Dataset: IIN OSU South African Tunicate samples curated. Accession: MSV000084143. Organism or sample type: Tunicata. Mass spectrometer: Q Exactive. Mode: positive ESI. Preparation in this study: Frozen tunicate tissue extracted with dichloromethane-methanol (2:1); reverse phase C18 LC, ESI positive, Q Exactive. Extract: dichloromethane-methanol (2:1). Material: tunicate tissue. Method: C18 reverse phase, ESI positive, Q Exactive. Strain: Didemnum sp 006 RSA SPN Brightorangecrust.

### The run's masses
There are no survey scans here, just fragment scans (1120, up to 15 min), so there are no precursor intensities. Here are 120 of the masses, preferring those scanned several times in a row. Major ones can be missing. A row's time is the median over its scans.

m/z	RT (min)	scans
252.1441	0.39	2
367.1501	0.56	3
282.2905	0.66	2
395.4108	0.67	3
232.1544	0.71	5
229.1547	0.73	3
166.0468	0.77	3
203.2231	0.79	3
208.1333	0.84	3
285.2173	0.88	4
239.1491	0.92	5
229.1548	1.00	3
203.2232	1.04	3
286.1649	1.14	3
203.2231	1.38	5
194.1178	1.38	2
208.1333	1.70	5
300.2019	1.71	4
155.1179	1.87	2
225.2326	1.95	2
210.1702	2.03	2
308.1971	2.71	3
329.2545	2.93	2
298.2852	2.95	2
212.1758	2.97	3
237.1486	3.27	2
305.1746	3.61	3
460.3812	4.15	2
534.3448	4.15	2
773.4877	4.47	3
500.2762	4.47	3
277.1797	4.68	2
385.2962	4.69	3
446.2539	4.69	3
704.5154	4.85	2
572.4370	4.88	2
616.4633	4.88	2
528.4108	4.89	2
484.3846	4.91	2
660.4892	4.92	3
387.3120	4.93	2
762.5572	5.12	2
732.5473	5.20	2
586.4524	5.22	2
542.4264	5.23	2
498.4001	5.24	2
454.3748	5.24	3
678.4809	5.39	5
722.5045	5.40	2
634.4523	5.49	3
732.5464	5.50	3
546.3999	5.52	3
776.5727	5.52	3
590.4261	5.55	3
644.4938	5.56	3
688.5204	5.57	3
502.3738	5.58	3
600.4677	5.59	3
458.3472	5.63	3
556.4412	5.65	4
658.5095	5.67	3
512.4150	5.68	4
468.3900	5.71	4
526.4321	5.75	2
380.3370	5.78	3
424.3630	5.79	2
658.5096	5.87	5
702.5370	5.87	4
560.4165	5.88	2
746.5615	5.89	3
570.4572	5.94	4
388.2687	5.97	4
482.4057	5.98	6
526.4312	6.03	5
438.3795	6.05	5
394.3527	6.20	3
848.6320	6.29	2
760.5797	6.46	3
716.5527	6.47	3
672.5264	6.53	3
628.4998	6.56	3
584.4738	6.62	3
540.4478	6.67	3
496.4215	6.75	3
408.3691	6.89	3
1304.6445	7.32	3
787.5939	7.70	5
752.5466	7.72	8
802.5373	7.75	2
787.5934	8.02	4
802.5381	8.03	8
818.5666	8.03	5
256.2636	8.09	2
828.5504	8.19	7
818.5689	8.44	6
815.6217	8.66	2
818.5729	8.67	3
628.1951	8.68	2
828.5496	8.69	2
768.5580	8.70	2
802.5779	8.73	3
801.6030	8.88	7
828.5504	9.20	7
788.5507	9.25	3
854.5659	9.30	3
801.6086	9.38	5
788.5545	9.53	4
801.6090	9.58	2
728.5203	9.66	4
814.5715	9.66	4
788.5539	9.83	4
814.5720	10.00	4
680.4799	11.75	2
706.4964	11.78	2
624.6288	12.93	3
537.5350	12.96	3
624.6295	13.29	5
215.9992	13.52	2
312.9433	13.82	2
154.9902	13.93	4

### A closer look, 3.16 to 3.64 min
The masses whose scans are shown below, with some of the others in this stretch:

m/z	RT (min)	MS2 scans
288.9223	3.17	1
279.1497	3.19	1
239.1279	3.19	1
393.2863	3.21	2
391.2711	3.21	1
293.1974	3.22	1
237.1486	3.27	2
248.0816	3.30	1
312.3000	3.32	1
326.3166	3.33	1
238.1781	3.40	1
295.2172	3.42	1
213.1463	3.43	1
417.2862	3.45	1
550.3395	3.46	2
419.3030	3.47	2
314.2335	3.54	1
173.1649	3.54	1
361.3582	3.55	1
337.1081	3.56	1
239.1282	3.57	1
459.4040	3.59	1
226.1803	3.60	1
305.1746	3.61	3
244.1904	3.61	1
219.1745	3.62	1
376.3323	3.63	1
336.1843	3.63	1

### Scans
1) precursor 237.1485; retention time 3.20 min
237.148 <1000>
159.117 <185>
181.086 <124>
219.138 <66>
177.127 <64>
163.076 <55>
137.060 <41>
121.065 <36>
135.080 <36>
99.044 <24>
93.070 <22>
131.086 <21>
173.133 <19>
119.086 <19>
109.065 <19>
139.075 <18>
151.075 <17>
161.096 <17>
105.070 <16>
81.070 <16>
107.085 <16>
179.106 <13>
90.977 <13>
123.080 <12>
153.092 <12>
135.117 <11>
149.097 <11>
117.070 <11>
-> Composition C14H21O3+; not identified further.
Peak formulas, by exact mass: 237.148 = C14H21O3+ (precursor) | 219.138 = C14H19O2+ (H2O lost) | 181.086 = C10H13O3+ (C4H8 lost) | 179.106 = C11H15O2+ (C3H6O lost) | 177.127 = C12H17O+ (C2H4O2 lost) | 173.133 = C13H17+ (CH2O2 + H2O lost) | 163.076 = C10H11O2+ (C4H10O lost) | 161.096 = C11H13O+ (C3H8O2 lost) | 159.117 = C12H15+ (C2H6O3 lost) | 153.092 = C9H13O2+ (C5H8O lost) | 151.075 = C9H11O2+ (C5H10O lost) | 149.097 = C10H13O+ (C4H8O2 lost) | 139.075 = C8H11O2+ (C6H10O lost) | 137.060 = C8H9O2+ (C6H12O lost) | 135.117 = C10H15+ (C4H6O3 lost) | 135.080 = C9H11O+ (C5H10O2 lost) | 131.086 = C10H11+ (C4H10O3 lost) | 123.080 = C8H11O+ (C6H10O2 lost) | 121.065 = C8H9O+ (C6H12O2 lost) | 119.086 = C9H11+ (C5H10O3 lost) | 117.070 = C9H9+ (C5H12O3 lost) | 109.065 = C7H9O+ (C7H12O2 lost) | 107.085 = C8H11+ (C6H10O3 lost) | 105.070 = C8H9+ (C6H12O3 lost) | 99.044 = C5H7O2+ (C9H14O lost) | 93.070 = C7H9+ (C7H12O3 lost) | 81.070 = C6H9+ (C8H12O3 lost)

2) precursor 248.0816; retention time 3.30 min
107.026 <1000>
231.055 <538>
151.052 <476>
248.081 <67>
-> Likely 1-(2-chloroethoxy)-2-[2-(2-chloroethoxy)ethoxy]ethane, ClCCOCCOCCOCCCl (C8H16Cl2O3, [M+NH4]+).
Structure candidates for C8H16Cl2O3 [M+NH4]+, most likely first: 1-(2-chloroethoxy)-2-[2-(2-chloroethoxy)ethoxy]ethane, ClCCOCCOCCOCCCl 0.77 | not listed 0.23
Peak formulas, by exact mass: 248.081 = C8H20Cl2NO3+ (precursor) | 231.055 = C8H17Cl2O3+ (NH3 lost) | 151.052 = C6H12ClO2+ from *CCOCCOCCCl | 107.026 = C4H8ClO+ from *CCOCCCl

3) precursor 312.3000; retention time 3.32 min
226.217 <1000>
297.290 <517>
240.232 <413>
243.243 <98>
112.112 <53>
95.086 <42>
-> Candidate ion formulas, none certain: C18H38N3O+, score 0.40. Fragments with one fitting formula: 112.112 C7H14N+.

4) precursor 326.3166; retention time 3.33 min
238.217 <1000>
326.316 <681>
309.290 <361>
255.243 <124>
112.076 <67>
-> Likely formula C19H39N3O ([M+H]+, ion C19H40N3O+).
Peak formulas, by exact mass: 326.316 = C19H40N3O+ (precursor) | 309.290 = C19H37N2O+ (NH3 lost) | 255.243 = C15H31N2O+ (C4H9N lost) | 238.217 = C15H28NO+ (C4H12N2 lost) | 112.076 = C6H10NO+

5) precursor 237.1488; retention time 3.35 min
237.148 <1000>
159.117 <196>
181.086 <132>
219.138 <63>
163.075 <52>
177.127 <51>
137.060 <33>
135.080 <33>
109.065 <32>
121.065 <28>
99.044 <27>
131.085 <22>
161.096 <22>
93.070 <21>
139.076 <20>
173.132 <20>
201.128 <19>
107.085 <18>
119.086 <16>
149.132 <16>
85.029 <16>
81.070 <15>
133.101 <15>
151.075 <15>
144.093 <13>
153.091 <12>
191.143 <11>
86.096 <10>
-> Composition C14H21O3+; not identified further.
Peak formulas, by exact mass: 237.148 = C14H21O3+ (precursor) | 219.138 = C14H19O2+ (H2O lost) | 201.128 = C14H17O+ (2 H2O lost) | 191.143 = C13H19O+ (CH2O2 lost) | 181.086 = C10H13O3+ (C4H8 lost) | 177.127 = C12H17O+ (C2H4O2 lost) | 173.132 = C13H17+ (CH2O2 + H2O lost) | 163.075 = C10H11O2+ (C4H10O lost) | 161.096 = C11H13O+ (C3H8O2 lost) | 159.117 = C12H15+ (C2H6O3 lost) | 153.091 = C9H13O2+ (C5H8O lost) | 151.075 = C9H11O2+ (C5H10O lost) | 149.132 = C11H17+ (C3H4O3 lost) | 139.076 = C8H11O2+ (C6H10O lost) | 137.060 = C8H9O2+ (C6H12O lost) | 135.080 = C9H11O+ (C5H10O2 lost) | 133.101 = C10H13+ (C4H8O3 lost) | 131.085 = C10H11+ (C4H10O3 lost) | 121.065 = C8H9O+ (C6H12O2 lost) | 119.086 = C9H11+ (C5H10O3 lost) | 109.065 = C7H9O+ (C7H12O2 lost) | 107.085 = C8H11+ (C6H10O3 lost) | 99.044 = C5H7O2+ (C9H14O lost) | 93.070 = C7H9+ (C7H12O3 lost) | 85.029 = C4H5O2+ (C10H16O lost) | 81.070 = C6H9+ (C8H12O3 lost)

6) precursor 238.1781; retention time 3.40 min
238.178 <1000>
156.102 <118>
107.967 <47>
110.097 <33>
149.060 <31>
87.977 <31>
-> Composition C12H25NNaO2+; not identified further. Another ion of the same compound would help confirm this.

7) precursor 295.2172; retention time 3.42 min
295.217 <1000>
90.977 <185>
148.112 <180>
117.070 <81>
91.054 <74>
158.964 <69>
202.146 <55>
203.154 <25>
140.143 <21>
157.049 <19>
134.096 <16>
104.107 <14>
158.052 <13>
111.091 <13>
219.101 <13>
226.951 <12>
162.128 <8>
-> Composition C20H27N2+; not identified further.
Peak formulas, by exact mass: 295.217 = C20H27N2+ (precursor) | 203.154 = C13H19N2+ (C7H8 lost) | 202.146 = C13H18N2+• | 162.128 = C11H16N+ (C9H11N lost) | 148.112 = C10H14N+ (C10H13N lost) | 140.143 = C9H18N+ (C11H9N lost) | 134.096 = C9H12N+ (C11H15N lost) | 117.070 = C9H9+ (C11H18N2 lost) | 111.091 = C6H11N2+ (C14H16 lost) | 91.054 = C7H7+

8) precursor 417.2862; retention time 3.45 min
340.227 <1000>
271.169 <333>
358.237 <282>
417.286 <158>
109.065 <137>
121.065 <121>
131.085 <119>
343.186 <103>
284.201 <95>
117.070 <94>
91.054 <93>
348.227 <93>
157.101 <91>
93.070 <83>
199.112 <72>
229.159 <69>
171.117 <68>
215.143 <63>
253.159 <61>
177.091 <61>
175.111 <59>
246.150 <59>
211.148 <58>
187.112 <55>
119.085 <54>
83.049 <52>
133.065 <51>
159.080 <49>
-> Candidate ion formulas, none certain: C23H37N4O3+, score 0.41. Fragments with one fitting formula: 171.117 C13H15+, 157.101 C12H13+, 131.085 C10H11+, 121.065 C8H9O+, 119.085 C9H11+, 117.070 C9H9+, 109.065 C7H9O+, 93.070 C7H9+, 91.054 C7H7+.

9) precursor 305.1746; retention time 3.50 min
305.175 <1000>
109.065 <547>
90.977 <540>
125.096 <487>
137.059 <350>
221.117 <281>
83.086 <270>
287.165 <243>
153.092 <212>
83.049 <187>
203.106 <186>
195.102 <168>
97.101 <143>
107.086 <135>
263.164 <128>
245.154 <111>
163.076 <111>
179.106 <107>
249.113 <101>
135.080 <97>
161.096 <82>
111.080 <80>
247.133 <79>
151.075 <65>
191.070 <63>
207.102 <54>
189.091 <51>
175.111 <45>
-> Composition C18H25O4+; not identified further.
Peak formulas, by exact mass: 305.175 = C18H25O4+ (precursor) | 287.165 = C18H23O3+ (H2O lost) | 263.164 = C16H23O3+ (C2H2O lost) | 249.113 = C14H17O4+ (C4H8 lost) | 247.133 = C15H19O3+ (C3H6O lost) | 245.154 = C16H21O2+ (C2H4O2 lost) | 221.117 = C13H17O3+ (C5H8O lost) | 207.102 = C12H15O3+ (C6H10O lost) | 203.106 = C13H15O2+ (C5H10O2 lost) | 195.102 = C11H15O3+ (C7H10O lost) | 191.070 = C11H11O3+ (C7H14O lost) | 189.091 = C12H13O2+ (C6H12O2 lost) | 179.106 = C11H15O2+ (C7H10O2 lost) | 175.111 = C12H15O+ (C6H10O3 lost) | 163.076 = C10H11O2+ (C8H14O2 lost) | 161.096 = C11H13O+ (C7H12O3 lost) | 153.092 = C9H13O2+ (C9H12O2 lost) | 151.075 = C9H11O2+ (C9H14O2 lost) | 137.059 = C8H9O2+ (C10H16O2 lost) | 135.080 = C9H11O+ (C9H14O3 lost) | 125.096 = C8H13O+ (C10H12O3 lost) | 111.080 = C7H11O+ (C11H14O3 lost) | 109.065 = C7H9O+ (C11H16O3 lost) | 107.086 = C8H11+ (C10H14O4 lost) | 97.101 = C7H13+ | 83.086 = C6H11+ | 83.049 = C5H7O+

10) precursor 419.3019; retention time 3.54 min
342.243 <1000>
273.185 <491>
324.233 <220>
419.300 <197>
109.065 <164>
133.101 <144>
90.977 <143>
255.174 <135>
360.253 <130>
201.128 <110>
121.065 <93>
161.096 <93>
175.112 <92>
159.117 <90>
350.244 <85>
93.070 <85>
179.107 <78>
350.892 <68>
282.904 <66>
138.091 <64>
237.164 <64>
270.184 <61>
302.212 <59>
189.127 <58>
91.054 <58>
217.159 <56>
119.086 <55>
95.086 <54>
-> Candidate ion formulas, none certain: C23H39N4O3+, score 0.29. Fragments with one fitting formula: 159.117 C12H15+, 138.091 C8H12NO+, 133.101 C10H13+, 121.065 C8H9O+, 119.086 C9H11+, 95.086 C7H11+, 93.070 C7H9+, 91.054 C7H7+.

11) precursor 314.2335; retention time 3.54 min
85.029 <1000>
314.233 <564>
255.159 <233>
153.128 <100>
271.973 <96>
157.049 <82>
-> [M+H]+ of CAR 10:1, C17H31NO4 (rule-based lipid annotation).
Peak formulas, by exact mass: 314.233 = C17H32NO4+ (precursor) | 255.159 = C14H23O4+ (C3H9N lost) | 157.049 = C7H9O4+ (C10H23N lost) | 153.128 = C10H17O+ (C7H15NO3 lost) | 85.029 = C4H5O2+

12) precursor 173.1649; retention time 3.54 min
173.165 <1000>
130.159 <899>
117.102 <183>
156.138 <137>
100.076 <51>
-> Likely formula C9H20N2O ([M+H]+, ion C9H21N2O+).
Structure candidates for C9H20N2O [M+H]+, most likely first: 1,1-dibutylurea, CCCCN(CCCC)C(N)=O 0.46 | not listed 0.54
Peak formulas, by exact mass: 173.165 = C9H21N2O+ (precursor) | 156.138 = C9H18NO+ (NH3 lost) | 130.159 = C8H20N+ (HNCO lost) | 117.102 = C5H13N2O+ (C4H8 lost) | 100.076 = C5H10NO+ (C4H11N lost)

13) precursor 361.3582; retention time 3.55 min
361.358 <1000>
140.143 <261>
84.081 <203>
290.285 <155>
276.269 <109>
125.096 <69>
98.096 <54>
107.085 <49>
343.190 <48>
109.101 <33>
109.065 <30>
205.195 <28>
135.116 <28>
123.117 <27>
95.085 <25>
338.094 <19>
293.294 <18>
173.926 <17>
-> Composition C24H45N2+; not identified further.
Peak formulas, by exact mass: 361.358 = C24H45N2+ (precursor) | 293.294 = C19H37N2+ (C5H8 lost) | 290.285 = C20H36N+ (C4H9N lost) | 276.269 = C19H34N+ (C5H11N lost) | 205.195 = C15H25+ (C9H20N2 lost) | 140.143 = C9H18N+ | 135.116 = C10H15+ | 123.117 = C9H15+ | 109.101 = C8H13+ | 107.085 = C8H11+ | 98.096 = C6H12N+ | 95.085 = C7H11+ | 84.081 = C5H10N+

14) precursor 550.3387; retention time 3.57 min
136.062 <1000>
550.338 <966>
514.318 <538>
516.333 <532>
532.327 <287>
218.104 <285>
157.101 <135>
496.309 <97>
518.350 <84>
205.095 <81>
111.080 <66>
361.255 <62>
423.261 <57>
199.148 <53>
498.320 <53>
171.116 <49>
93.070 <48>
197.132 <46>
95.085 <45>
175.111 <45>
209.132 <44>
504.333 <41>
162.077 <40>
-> Tentative composition C31H44N5O4+.
Peak formulas, by exact mass: 550.338 = C31H44N5O4+ (precursor) | 532.327 = C31H42N5O3+ (H2O lost) | 514.318 = C31H40N5O2+ (2 H2O lost) | 504.333 = C30H42N5O2+ (CH2O2 lost) | 496.309 = C31H38N5O+ (3 H2O lost) | 361.255 = C26H33O+ (C5H11N5O3 lost) | 218.104 = C10H12N5O+ | 209.132 = C16H17+ | 199.148 = C15H19+ | 197.132 = C15H17+ | 175.111 = C12H15O+ | 171.116 = C13H15+ | 157.101 = C12H13+ | 136.062 = C5H6N5+ | 111.080 = C7H11O+ | 95.085 = C7H11+ | 93.070 = C7H9+

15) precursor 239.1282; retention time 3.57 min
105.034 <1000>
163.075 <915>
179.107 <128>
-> Likely formula C13H18O4 ([M+H]+, ion C13H19O4+).
Peak formulas, by exact mass: 179.107 = C11H15O2+ (C2H4O2 lost) | 163.075 = C10H11O2+ (C3H8O2 lost) | 105.034 = C7H5O+ (C6H14O3 lost)

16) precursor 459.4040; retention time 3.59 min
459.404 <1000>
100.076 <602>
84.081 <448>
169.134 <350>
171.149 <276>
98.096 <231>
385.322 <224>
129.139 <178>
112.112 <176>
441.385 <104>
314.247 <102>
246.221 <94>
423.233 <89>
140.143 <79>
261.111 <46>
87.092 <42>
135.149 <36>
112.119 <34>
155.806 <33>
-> Likely formula C28H50N4O ([M+H]+, ion C28H51N4O+).
Structure candidates for C28H50N4O [M+H]+, most likely first: CCC=CCC=CCC=CCC=CCCC1CC(=O)NCCCNCCCCNCCCN1 (in silico) 0.10 | O=C1CC(CCCCCCCCCc2ccccc2)NCCCNCCCCNCCCN1 (in silico) 0.04 | not listed 0.86
Peak formulas, by exact mass: 459.404 = C28H51N4O+ (precursor) | 385.322 = C25H41N2O+ (C3H10N2 lost) | 314.247 = C21H32NO+ (C7H19N3 lost) | 246.221 = C17H28N+ | 171.149 = C9H19N2O+ | 169.134 = C9H17N2O+ | 140.143 = C9H18N+ | 129.139 = C7H17N2+ | 112.112 = C7H14N+ | 100.076 = C5H10NO+ | 98.096 = C6H12N+ | 87.092 = C4H11N2+ | 84.081 = C5H10N+

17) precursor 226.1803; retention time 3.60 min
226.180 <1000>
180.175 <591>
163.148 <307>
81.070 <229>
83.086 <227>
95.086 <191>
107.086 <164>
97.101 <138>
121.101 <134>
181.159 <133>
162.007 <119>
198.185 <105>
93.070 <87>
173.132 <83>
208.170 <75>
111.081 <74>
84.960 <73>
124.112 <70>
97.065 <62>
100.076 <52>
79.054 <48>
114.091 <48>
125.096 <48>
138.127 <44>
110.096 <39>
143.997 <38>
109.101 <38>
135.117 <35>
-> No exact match. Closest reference: Brassylic acid, O=C(O)CCCCCCCCCCCC(=O)O ([M+H-H2O]+ 227.1642), shifted by -0.9840 (+HN -O). (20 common, 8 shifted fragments) That gives C13H24NO2+. The formula is firmer than the structure.
Peak formulas, by exact mass: 226.180 = C13H24NO2+ (precursor) | 208.170 = C13H22NO+ (H2O lost) | 181.159 = C12H21O+ (CH3NO lost) | 180.175 = C12H22N+ (CH2O2 lost) | 173.132 = C13H17+ (2 H2O + NH3 lost) | 163.148 = C12H19+ (CH5NO2 lost) | 138.127 = C9H16N+ (C4H8O2 lost) | 135.117 = C10H15+ (C3H9NO2 lost) | 125.096 = C8H13O+ (C5H11NO lost) | 124.112 = C8H14N+ (C5H10O2 lost) | 121.101 = C9H13+ (C4H11NO2 lost) | 114.091 = C6H12NO+ (C7H12O lost) | 111.081 = C7H11O+ (C6H13NO lost) | 110.096 = C7H12N+ (C6H12O2 lost) | 109.101 = C8H13+ (C5H11NO2 lost) | 107.086 = C8H11+ (C5H13NO2 lost) | 100.076 = C5H10NO+ (C8H14O lost) | 97.101 = C7H13+ (C6H11NO2 lost) | 97.065 = C6H9O+ (C7H15NO lost) | 95.086 = C7H11+ (C6H13NO2 lost) | 93.070 = C7H9+ (C6H15NO2 lost) | 83.086 = C6H11+ (C7H13NO2 lost) | 81.070 = C6H9+ (C7H15NO2 lost) | 79.054 = C6H7+ (C7H17NO2 lost)

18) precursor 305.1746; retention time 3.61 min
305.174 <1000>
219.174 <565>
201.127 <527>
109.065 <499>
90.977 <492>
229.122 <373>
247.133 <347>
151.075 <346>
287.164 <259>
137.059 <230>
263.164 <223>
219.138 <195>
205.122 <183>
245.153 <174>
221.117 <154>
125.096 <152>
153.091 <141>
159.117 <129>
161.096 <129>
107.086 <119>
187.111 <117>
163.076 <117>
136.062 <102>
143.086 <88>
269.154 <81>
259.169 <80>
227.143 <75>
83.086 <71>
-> Composition C18H25O4+; not identified further.
Peak formulas, by exact mass: 305.174 = C18H25O4+ (precursor) | 287.164 = C18H23O3+ (H2O lost) | 269.154 = C18H21O2+ (2 H2O lost) | 263.164 = C16H23O3+ (C2H2O lost) | 259.169 = C17H23O2+ (CH2O2 lost) | 247.133 = C15H19O3+ (C3H6O lost) | 245.153 = C16H21O2+ (C2H4O2 lost) | 229.122 = C15H17O2+ (C3H8O2 lost) | 227.143 = C16H19O+ (C2H6O3 lost) | 221.117 = C13H17O3+ (C5H8O lost) | 219.174 = C15H23O+ (C3H2O3 lost) | 219.138 = C14H19O2+ (C4H6O2 lost) | 205.122 = C13H17O2+ (C5H8O2 lost) | 201.127 = C14H17O+ (C4H8O3 lost) | 187.111 = C13H15O+ (C5H10O3 lost) | 163.076 = C10H11O2+ (C8H14O2 lost) | 161.096 = C11H13O+ (C7H12O3 lost) | 159.117 = C12H15+ (C6H10O4 lost) | 153.091 = C9H13O2+ (C9H12O2 lost) | 151.075 = C9H11O2+ (C9H14O2 lost) | 143.086 = C11H11+ (C7H14O4 lost) | 137.059 = C8H9O2+ (C10H16O2 lost) | 125.096 = C8H13O+ (C10H12O3 lost) | 109.065 = C7H9O+ (C11H16O3 lost) | 107.086 = C8H11+ (C10H14O4 lost) | 83.086 = C6H11+

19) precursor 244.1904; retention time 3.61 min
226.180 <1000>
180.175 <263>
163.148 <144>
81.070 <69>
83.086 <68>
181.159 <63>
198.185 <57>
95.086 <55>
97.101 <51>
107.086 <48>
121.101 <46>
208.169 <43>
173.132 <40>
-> Likely formula C13H25NO3 ([M+H]+, ion C13H26NO3+).
Structure candidates for C13H25NO3 [M+H]+, most likely first: 13-amino-13-oxotridecanoic acid, NC(=O)CCCCCCCCCCCC(=O)O (in silico) 0.21 | not listed 0.79
Peak formulas, by exact mass: 226.180 = C13H24NO2+ (H2O lost) | 208.169 = C13H22NO+ (2 H2O lost) | 198.185 = C12H24NO+ (CH2O2 lost) | 181.159 = C12H21O+ (CH5NO2 lost) | 180.175 = C12H22N+ (CH2O2 + H2O lost) | 173.132 = C13H17+ | 163.148 = C12H19+ | 121.101 = C9H13+ | 107.086 = C8H11+ | 97.101 = C7H13+ (C6H13NO3 lost) | 95.086 = C7H11+ (C6H15NO3 lost) | 83.086 = C6H11+ (C7H15NO3 lost) | 81.070 = C6H9+ (C7H17NO3 lost)

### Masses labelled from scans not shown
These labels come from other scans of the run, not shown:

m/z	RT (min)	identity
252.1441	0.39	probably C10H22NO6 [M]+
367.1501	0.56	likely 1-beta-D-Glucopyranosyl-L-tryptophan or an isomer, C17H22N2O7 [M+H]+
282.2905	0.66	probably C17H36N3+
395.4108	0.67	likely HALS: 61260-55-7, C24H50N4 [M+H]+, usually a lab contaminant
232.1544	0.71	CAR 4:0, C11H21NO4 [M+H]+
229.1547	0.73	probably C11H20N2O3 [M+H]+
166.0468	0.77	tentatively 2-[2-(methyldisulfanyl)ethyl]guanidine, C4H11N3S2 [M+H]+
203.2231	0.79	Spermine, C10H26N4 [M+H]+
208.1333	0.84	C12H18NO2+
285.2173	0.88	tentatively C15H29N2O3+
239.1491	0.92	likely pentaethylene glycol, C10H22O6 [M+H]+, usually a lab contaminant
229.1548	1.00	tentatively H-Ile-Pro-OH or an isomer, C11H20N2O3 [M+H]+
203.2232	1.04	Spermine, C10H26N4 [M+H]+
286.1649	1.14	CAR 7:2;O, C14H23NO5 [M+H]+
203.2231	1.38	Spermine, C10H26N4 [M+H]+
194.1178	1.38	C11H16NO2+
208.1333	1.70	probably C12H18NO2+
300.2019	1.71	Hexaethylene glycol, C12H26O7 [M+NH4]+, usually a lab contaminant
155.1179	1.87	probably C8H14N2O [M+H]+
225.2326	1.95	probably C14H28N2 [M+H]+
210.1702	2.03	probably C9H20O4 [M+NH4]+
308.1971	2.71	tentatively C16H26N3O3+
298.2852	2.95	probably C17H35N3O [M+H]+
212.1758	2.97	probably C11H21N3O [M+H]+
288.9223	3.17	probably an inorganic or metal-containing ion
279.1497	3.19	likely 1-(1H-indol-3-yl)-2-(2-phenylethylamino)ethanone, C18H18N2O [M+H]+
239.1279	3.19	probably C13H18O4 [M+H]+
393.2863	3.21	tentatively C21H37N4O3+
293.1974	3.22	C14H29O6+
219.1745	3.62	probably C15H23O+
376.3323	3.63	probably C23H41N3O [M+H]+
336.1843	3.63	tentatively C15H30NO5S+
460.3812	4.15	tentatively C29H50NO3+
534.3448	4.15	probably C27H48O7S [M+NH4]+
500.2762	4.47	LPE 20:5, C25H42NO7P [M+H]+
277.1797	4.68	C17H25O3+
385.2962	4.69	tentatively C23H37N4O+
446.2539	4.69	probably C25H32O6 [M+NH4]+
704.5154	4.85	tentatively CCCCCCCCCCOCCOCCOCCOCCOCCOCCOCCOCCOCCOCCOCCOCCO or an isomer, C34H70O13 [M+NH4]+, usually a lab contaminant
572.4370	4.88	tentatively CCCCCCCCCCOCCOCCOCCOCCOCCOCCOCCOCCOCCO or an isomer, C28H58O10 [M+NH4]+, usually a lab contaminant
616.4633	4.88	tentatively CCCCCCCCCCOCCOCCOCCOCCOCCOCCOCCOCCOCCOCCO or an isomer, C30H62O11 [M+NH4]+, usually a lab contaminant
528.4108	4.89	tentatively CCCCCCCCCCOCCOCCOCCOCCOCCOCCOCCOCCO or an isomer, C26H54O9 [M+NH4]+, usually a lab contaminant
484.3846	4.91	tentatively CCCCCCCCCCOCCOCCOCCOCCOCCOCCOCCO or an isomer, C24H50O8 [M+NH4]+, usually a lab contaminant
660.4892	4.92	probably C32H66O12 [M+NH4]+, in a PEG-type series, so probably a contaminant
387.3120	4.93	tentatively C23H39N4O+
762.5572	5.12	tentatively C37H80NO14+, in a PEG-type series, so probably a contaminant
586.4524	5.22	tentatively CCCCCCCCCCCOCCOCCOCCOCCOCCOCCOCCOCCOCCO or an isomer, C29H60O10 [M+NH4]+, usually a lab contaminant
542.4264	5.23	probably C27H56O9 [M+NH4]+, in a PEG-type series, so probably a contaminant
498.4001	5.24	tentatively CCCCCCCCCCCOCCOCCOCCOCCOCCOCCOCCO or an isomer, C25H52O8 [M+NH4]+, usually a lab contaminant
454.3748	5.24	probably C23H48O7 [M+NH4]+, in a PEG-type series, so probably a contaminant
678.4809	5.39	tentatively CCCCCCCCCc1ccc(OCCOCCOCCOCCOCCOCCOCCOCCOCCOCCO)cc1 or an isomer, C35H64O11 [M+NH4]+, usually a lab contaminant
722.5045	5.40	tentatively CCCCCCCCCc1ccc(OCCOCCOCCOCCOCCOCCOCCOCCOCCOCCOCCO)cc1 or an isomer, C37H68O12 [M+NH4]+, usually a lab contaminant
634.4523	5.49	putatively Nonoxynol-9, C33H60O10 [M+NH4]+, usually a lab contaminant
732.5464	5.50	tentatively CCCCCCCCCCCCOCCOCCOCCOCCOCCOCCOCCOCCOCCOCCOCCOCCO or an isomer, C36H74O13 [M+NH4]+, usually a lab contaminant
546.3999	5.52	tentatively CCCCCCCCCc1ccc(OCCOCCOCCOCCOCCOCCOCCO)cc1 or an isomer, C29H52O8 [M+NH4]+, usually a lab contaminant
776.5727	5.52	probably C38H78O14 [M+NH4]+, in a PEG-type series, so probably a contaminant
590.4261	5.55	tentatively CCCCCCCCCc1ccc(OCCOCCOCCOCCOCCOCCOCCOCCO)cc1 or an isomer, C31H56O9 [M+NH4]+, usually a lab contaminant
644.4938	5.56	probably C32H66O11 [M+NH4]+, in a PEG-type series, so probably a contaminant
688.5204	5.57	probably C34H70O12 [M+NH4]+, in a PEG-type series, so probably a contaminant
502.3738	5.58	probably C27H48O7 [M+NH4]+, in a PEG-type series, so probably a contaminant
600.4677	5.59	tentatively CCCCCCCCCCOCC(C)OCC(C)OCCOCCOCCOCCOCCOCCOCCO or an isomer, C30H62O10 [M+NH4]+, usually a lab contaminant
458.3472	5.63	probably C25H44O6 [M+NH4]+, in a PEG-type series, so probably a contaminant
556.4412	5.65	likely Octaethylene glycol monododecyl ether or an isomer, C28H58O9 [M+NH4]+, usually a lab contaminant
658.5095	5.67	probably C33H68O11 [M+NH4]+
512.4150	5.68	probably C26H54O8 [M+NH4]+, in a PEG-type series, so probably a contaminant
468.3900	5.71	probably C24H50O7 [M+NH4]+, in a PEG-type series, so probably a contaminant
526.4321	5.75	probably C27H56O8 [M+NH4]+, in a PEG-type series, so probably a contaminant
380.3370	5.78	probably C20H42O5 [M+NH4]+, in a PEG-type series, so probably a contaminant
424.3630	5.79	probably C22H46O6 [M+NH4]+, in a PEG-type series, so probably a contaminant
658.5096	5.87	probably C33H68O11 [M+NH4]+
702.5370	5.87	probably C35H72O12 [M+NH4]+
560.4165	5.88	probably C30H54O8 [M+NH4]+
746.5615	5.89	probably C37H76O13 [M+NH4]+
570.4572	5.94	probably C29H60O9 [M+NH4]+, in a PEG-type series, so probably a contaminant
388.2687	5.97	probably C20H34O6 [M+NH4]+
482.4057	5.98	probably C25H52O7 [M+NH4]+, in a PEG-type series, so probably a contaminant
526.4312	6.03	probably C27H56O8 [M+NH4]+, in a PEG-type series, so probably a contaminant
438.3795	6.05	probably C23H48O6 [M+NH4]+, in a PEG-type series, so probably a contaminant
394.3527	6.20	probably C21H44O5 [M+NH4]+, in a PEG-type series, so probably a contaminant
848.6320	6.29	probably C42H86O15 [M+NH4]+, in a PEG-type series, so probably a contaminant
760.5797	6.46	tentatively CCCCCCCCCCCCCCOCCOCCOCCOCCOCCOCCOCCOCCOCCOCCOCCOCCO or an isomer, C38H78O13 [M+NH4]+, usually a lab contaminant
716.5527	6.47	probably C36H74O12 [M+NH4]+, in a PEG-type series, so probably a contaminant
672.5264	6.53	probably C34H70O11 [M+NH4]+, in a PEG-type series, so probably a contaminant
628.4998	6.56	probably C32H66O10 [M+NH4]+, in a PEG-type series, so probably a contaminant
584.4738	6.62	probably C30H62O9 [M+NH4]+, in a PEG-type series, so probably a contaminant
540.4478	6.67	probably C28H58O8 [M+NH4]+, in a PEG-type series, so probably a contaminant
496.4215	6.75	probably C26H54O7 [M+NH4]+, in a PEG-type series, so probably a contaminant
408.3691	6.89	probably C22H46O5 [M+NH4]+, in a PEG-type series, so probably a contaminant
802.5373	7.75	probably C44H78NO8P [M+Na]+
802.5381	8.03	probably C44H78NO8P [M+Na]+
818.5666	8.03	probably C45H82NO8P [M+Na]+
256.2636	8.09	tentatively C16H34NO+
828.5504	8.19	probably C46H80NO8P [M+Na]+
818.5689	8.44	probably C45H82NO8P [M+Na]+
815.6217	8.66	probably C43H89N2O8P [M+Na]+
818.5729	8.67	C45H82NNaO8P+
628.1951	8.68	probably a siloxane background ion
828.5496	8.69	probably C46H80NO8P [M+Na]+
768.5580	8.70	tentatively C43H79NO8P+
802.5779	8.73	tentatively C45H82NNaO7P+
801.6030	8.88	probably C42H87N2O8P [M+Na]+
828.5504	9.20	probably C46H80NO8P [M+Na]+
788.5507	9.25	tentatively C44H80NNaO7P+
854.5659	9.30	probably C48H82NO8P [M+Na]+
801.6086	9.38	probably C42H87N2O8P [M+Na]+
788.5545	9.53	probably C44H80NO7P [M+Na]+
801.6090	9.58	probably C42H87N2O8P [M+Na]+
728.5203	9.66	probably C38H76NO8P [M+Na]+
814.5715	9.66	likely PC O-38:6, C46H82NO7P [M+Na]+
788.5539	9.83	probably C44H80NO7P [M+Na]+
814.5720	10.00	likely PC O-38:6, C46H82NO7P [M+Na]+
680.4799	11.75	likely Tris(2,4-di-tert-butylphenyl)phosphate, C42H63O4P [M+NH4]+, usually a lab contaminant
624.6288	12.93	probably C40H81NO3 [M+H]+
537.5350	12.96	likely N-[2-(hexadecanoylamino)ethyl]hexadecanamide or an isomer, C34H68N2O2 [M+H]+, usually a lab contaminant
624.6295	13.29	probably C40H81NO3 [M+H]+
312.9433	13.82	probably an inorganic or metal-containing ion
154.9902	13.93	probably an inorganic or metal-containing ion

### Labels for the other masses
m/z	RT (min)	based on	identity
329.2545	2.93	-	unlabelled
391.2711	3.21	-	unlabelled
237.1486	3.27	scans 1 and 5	C14H21O3+
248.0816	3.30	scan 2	likely 1-(2-chloroethoxy)-2-[2-(2-chloroethoxy)ethoxy]ethane, C8H16Cl2O3 [M+NH4]+
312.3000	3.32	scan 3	unlabelled
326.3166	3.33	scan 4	probably C19H39N3O [M+H]+
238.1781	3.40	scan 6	probably C12H25NNaO2+
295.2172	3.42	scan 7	C20H27N2+
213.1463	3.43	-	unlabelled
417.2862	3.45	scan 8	unlabelled
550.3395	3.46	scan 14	tentatively C31H44N5O4+
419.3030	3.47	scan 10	unlabelled
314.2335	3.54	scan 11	CAR 10:1, C17H31NO4 [M+H]+
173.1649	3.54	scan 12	probably C9H20N2O [M+H]+
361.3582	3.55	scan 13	C24H45N2+
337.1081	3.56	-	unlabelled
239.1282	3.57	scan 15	probably C13H18O4 [M+H]+
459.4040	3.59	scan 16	probably C28H50N4O [M+H]+
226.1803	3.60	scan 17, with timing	probably [M+H-H2O]+ of the molecule that gives 244.1904 (C13H25NO3)
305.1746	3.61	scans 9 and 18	C18H25O4+
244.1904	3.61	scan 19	probably C13H25NO3 [M+H]+
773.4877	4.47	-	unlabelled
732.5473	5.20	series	probably a PEG-type polymer or detergent, one of a series 44.026 Da apart in neutral mass
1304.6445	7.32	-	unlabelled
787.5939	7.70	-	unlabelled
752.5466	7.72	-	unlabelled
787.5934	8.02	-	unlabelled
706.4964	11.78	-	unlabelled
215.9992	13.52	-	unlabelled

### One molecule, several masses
- At 3.61 min, 2 masses probably come from one molecule, C13H25NO3: 244.1904 [M+H]+ and 226.1803 [M+H-H2O]+.